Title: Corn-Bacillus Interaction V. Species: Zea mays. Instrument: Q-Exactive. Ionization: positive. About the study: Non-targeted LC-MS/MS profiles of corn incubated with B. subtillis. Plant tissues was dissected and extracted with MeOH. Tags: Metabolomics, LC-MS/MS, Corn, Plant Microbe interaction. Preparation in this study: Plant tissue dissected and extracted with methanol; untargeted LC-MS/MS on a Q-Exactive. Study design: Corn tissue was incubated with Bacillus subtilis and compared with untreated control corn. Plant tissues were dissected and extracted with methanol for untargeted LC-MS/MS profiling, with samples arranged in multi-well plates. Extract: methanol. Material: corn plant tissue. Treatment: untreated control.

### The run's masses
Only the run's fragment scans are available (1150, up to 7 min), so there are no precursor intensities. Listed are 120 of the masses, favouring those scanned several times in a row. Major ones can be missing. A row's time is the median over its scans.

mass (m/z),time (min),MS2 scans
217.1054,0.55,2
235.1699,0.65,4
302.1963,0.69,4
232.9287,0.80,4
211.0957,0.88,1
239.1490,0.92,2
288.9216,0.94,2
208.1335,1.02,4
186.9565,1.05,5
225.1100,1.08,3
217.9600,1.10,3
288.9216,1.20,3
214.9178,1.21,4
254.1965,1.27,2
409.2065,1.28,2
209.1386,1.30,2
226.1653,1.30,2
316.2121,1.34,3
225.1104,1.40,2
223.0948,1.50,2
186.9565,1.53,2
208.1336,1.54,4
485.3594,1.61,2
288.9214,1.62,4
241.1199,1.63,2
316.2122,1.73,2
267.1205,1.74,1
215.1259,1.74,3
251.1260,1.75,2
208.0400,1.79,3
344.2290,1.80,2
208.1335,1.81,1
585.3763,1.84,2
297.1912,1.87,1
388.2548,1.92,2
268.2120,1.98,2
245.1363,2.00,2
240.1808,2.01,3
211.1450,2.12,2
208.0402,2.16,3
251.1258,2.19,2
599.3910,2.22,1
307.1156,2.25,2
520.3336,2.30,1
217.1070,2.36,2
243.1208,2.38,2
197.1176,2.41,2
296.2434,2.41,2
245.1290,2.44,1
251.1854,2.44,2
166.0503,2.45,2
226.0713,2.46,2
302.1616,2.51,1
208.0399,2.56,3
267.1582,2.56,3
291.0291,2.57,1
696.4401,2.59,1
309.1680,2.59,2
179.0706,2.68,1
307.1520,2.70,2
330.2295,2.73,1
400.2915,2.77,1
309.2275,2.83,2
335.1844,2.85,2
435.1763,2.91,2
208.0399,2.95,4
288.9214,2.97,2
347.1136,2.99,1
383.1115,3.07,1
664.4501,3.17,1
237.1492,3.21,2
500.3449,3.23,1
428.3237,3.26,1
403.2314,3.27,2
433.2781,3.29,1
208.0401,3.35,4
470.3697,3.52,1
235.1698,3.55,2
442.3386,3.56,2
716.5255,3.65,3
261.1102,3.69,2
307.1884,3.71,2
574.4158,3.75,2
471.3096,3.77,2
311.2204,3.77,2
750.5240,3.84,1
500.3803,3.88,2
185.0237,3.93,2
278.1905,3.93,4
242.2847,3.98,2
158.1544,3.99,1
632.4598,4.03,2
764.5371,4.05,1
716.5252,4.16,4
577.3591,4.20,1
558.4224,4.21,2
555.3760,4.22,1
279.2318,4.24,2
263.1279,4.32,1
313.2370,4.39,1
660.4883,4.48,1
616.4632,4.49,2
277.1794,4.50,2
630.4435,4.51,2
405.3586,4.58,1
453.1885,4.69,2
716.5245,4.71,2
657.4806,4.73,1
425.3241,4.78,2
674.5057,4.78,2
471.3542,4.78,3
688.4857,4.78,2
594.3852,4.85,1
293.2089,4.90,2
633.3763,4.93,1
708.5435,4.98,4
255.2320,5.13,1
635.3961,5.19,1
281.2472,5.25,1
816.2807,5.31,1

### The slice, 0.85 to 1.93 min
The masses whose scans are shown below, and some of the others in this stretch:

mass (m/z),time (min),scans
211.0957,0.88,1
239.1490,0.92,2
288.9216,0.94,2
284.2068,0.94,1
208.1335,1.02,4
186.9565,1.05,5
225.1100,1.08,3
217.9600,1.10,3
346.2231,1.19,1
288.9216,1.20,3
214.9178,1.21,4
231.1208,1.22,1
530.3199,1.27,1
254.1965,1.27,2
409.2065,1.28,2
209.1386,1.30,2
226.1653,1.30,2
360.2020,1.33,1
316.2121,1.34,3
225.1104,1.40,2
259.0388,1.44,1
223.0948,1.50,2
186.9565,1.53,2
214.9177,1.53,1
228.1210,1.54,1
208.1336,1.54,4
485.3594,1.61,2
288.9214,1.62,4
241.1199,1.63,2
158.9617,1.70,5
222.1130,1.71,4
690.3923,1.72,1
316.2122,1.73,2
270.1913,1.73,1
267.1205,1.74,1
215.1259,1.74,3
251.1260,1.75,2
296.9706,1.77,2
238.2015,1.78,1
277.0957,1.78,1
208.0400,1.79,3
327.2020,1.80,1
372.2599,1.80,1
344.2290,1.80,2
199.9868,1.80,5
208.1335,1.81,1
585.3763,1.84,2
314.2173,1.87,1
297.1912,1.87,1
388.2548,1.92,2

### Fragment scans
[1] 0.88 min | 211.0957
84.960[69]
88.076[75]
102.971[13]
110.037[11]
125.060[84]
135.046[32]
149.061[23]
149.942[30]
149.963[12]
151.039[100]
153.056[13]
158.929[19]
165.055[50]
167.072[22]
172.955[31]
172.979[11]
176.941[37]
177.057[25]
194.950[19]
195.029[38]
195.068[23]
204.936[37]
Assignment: Ion formula probably C11H15O4+. This spectrum alone may not be enough to confirm it. Some main peaks are unassigned, so the spectrum may be mixed.

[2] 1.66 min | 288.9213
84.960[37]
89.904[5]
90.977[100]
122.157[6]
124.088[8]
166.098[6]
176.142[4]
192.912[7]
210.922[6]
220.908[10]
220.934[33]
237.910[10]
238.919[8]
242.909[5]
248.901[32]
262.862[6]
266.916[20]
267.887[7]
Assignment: Reads as inorganic or metal-containing ion. (p = 0.80)

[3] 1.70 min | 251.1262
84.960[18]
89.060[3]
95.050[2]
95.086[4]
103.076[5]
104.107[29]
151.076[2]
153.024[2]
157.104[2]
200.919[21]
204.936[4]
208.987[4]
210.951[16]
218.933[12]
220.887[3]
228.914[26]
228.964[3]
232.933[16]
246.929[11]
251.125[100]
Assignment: By mass alone: 104.107 C5H14NO+, 103.076 C5H11O2+, 95.086 C7H11+, 89.060 C4H9O2+.

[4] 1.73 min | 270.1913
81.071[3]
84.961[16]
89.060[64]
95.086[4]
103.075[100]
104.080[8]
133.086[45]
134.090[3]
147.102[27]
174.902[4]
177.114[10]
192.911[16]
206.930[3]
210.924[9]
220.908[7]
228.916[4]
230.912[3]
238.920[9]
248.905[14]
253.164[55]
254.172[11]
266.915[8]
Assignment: Precursor loses NH3 to 253.164. Likely 2,5,8,11,14-Pentaoxahexadecan-16-ol, COCCOCCOCCOCCOCCO (C11H24O6, [M+NH4]+). (p = 0.79). Class: Organooxygen compounds.
Ranked candidates for C11H24O6 [M+NH4]+:
  2,5,8,11,14-Pentaoxahexadecan-16-ol, COCCOCCOCCOCCOCCO, p=0.79
  none of these, p=0.21

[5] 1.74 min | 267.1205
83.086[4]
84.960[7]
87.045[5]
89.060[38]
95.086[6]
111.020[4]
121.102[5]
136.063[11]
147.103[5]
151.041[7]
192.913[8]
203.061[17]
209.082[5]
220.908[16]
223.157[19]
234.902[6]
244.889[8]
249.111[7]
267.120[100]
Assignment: Ion formula probably C12H20NaO5+. This ion alone may not settle the call.

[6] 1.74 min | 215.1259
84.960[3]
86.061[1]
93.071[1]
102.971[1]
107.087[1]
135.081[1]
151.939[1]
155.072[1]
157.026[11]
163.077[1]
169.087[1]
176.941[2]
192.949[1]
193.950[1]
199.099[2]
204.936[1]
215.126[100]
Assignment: Ion formula probably C9H20NaO4+. This ion alone may not settle the call.

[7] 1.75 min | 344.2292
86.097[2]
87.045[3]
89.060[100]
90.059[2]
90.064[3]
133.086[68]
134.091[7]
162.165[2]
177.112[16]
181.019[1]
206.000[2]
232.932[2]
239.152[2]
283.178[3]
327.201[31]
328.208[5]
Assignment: [M+NH4]+ of C14H30O8: heptaethylene glycol, OCCOCCOCCOCCOCCOCCOCCO. (p = 0.96). Class: Organooxygen compounds.
Ranked candidates for C14H30O8 [M+NH4]+:
  heptaethylene glycol, OCCOCCOCCOCCOCCOCCOCCO, p=0.96
  none of these, p=0.04

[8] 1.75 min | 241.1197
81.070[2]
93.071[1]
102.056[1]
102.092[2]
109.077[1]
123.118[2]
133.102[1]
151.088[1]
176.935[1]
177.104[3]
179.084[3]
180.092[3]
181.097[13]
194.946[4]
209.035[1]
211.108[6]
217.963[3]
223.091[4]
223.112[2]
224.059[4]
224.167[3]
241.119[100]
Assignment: Precursor loses CH2O to 211.108, C2H4O2 to 181.097, CH2O2 + H2O to 177.104. By mass alone: 102.056 C4H8NO2+, 81.070 C6H9+. Candidate ion formulas, none certain: C11H17N2O4+ 0.18.

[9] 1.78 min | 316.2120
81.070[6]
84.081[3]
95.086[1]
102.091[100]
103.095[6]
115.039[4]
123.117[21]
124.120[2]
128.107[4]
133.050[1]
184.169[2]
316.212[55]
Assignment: Assigned ions: 123.117 C9H15+, 102.091 C5H12NO+. C16H30NO5+; most likely C16H29NO5 as [M+H]+. No structure assigned. (p = 0.92). Class: Fatty Acyls.
Ranked candidates for C16H29NO5 [M+H]+:
  COC(=O)CCC(=O)OCCN1C(C)(C)CC(O)CC1(C)C, p=0.11
  CC1(C)CC(OC(=O)CCCC(=O)O)CC(C)(C)N1CCO (in silico), p=0.03
  COC(=O)CCC(=O)OC1CC(C)(C)N(CCO)C(C)(C)C1 (in silico), p=0.03
  none of these, p=0.83

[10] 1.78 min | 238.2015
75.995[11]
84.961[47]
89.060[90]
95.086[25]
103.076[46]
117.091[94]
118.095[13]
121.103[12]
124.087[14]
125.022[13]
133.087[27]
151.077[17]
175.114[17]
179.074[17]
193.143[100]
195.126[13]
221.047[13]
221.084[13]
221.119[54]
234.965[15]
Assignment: Precursor loses C2H7N to 193.143. Peaks explained: 193.143 C9H21O4+, 117.091 C6H13O2+, 95.086 C7H11+, 89.060 C4H9O2+. Ion formula probably C11H28NO4+.

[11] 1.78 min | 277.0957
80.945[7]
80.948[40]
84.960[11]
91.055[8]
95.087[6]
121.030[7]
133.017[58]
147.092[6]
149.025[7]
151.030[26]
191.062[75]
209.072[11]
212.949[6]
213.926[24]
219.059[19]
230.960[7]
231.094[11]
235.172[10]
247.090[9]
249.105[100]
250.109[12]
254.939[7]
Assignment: Probably not a sample metabolite as such: calcium adduct ion, CaC11H20NO3Na+. (p = 0.52)

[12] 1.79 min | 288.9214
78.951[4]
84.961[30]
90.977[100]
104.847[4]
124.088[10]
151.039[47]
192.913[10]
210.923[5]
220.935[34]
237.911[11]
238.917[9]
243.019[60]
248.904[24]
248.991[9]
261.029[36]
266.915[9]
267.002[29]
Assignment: Reads as inorganic or metal-containing ion. (p = 0.80)

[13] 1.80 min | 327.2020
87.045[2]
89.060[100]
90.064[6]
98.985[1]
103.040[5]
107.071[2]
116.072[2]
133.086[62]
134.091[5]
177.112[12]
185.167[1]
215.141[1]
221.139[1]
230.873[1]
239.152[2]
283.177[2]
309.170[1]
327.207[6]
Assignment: Comes out with scan 7, and together they fit one molecule, C14H30O8, as [M+NH4]+ there and [M+H]+ here. [M+H]+ of C14H30O8: heptaethylene glycol, OCCOCCOCCOCCOCCOCCOCCO. (p = 0.95). Class: Organooxygen compounds.
Ranked candidates for C14H30O8 [M+H]+:
  heptaethylene glycol, OCCOCCOCCOCCOCCOCCOCCO, p=0.95
  none of these, p=0.05

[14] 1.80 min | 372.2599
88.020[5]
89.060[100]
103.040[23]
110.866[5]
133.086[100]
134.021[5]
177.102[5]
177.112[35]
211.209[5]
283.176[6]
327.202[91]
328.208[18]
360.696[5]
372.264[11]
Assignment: Peaks explained: 327.202 C14H31O8+, 283.176 C12H27O7+, 177.112 C8H17O4+, 133.086 C6H13O3+, 89.060 C4H9O2+. C16H38NO8+; most likely C16H34O8 as [M+NH4]+. No structure assigned. (p = 0.93).
Ranked candidates for C16H34O8 [M+NH4]+:
  CCOCCOCCOCCOCCOCCOCCOCCO, p=0.20
  none of these, p=0.80

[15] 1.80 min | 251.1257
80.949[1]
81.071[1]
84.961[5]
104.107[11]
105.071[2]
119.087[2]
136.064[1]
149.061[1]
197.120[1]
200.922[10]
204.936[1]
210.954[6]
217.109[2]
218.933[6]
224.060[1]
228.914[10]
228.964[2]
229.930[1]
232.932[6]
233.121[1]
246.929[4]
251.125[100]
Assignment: The ion is C12H20NaO4+. This ion alone may not settle the call.

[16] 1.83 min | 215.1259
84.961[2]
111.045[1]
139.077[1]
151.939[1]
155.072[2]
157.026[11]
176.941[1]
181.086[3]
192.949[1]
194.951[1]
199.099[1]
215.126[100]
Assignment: Ion formula probably C9H20NaO4+. This ion alone may not settle the call.

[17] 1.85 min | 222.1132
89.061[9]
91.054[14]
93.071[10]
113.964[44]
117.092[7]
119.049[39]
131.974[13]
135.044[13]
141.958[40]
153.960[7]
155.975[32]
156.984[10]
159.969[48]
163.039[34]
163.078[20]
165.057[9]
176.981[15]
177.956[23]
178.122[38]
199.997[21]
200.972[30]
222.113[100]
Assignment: Precursor loses CO2 to 178.122, C3H9N to 163.039, C5H7NO3 to 93.071. The ion is C12H16NO3+. A better scan would help confirm this. Some main peaks are unassigned, so the spectrum may be mixed.

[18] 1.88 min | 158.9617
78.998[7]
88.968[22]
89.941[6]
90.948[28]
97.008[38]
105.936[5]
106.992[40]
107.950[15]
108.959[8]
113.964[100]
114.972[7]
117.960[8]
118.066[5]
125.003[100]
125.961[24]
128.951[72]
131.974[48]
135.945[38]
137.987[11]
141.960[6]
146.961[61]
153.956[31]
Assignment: Reads as salt cluster ion. (p = 0.80)

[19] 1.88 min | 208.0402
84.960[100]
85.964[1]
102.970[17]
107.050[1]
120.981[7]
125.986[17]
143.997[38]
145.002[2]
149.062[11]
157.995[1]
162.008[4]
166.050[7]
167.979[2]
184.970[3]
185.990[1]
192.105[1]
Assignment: Probably not a sample metabolite as such: calcium adduct ion, CaC7H10N3O2+. (p = 0.80)

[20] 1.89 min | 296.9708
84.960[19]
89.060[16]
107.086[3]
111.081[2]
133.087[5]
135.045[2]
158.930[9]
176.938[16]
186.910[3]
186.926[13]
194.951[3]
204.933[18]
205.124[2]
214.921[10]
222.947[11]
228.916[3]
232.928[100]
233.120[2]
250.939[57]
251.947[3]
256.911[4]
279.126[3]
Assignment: Reads as inorganic or metal-containing ion. (p = 0.80)

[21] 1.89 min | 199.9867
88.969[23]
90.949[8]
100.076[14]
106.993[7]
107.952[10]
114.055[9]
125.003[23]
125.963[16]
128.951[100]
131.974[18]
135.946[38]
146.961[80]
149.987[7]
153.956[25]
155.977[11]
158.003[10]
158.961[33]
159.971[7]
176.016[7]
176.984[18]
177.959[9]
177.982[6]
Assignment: Reads as inorganic or metal-containing ion. (p = 0.80)

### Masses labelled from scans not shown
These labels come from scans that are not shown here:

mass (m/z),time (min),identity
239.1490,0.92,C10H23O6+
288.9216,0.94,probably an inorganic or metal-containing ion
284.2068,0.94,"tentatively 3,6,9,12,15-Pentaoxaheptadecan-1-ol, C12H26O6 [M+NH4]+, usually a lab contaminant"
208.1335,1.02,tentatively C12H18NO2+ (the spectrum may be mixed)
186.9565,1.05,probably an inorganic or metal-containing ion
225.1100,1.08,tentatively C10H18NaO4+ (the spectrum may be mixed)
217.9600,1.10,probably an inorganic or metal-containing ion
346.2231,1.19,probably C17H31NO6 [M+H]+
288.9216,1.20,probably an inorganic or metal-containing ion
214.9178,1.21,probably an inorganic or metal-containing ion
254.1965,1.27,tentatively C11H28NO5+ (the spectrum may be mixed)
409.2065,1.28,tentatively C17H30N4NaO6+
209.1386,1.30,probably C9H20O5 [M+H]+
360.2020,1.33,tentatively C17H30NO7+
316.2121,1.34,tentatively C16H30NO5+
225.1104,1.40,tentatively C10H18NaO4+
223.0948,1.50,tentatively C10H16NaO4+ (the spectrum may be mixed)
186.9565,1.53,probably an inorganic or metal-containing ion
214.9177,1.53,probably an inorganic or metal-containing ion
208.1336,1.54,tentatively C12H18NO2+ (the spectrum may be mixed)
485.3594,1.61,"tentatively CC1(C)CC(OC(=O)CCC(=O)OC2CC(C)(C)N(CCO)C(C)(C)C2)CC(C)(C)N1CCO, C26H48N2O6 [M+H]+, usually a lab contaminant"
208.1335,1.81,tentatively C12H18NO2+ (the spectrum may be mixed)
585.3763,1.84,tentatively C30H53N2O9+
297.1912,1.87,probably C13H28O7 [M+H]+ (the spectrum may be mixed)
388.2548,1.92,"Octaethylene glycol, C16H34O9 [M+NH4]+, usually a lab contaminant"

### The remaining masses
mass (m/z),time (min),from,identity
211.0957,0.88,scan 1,tentatively C11H15O4+ (the spectrum may be mixed)
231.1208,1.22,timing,probably [M+Na]+ of the molecule that gives 209.1386 (C9H20O5)
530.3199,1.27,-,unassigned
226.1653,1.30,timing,probably [M+NH4]+ of the molecule that gives 209.1386 (C9H20O5)
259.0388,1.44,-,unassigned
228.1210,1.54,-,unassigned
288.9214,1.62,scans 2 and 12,probably an inorganic or metal-containing ion
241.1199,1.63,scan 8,unassigned
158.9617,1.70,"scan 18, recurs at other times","probably a salt cluster ion (perhaps background, or a peak's tail)"
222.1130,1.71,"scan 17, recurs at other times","probably C12H16NO3+ (the spectrum may be mixed) (perhaps background, or a peak's tail)"
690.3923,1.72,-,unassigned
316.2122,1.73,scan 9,probably C16H29NO5 [M+H]+
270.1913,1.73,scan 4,"likely 2,5,8,11,14-Pentaoxahexadecan-16-ol, C11H24O6 [M+NH4]+, usually a lab contaminant"
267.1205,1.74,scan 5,tentatively C12H20NaO5+
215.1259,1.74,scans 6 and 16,tentatively C9H20NaO4+
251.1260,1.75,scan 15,probably C12H20NaO4+
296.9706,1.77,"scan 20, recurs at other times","probably an inorganic or metal-containing ion (perhaps background, or a peak's tail)"
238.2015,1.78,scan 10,tentatively C11H28NO4+
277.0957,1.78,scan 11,probably a calcium adduct ion
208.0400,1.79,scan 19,probably a calcium adduct ion
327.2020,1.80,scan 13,"heptaethylene glycol, C14H30O8 [M+H]+, usually a lab contaminant"
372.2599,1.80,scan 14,probably C16H34O8 [M+NH4]+
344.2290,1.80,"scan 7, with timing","probably [M+NH4]+ of the molecule that gives 327.2020 (heptaethylene glycol), usually a lab contaminant"
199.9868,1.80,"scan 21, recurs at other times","probably an inorganic or metal-containing ion (perhaps background, or a peak's tail)"
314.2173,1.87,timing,probably [M+NH4]+ of the molecule that gives 297.1912 (C13H28O7)

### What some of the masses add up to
- At 1.30 min, 3 masses probably come from one molecule, C9H20O5: 209.1386 [M+H]+, 231.1208 [M+Na]+ and 226.1653 [M+NH4]+.
- At 1.80 min, 2 masses probably come from one molecule, heptaethylene glycol (C14H30O8), usually a lab contaminant: 327.2020 [M+H]+ and 344.2290 [M+NH4]+.
- At 1.87 min, 2 masses probably come from one molecule, C13H28O7: 297.1912 [M+H]+ and 314.2173 [M+NH4]+.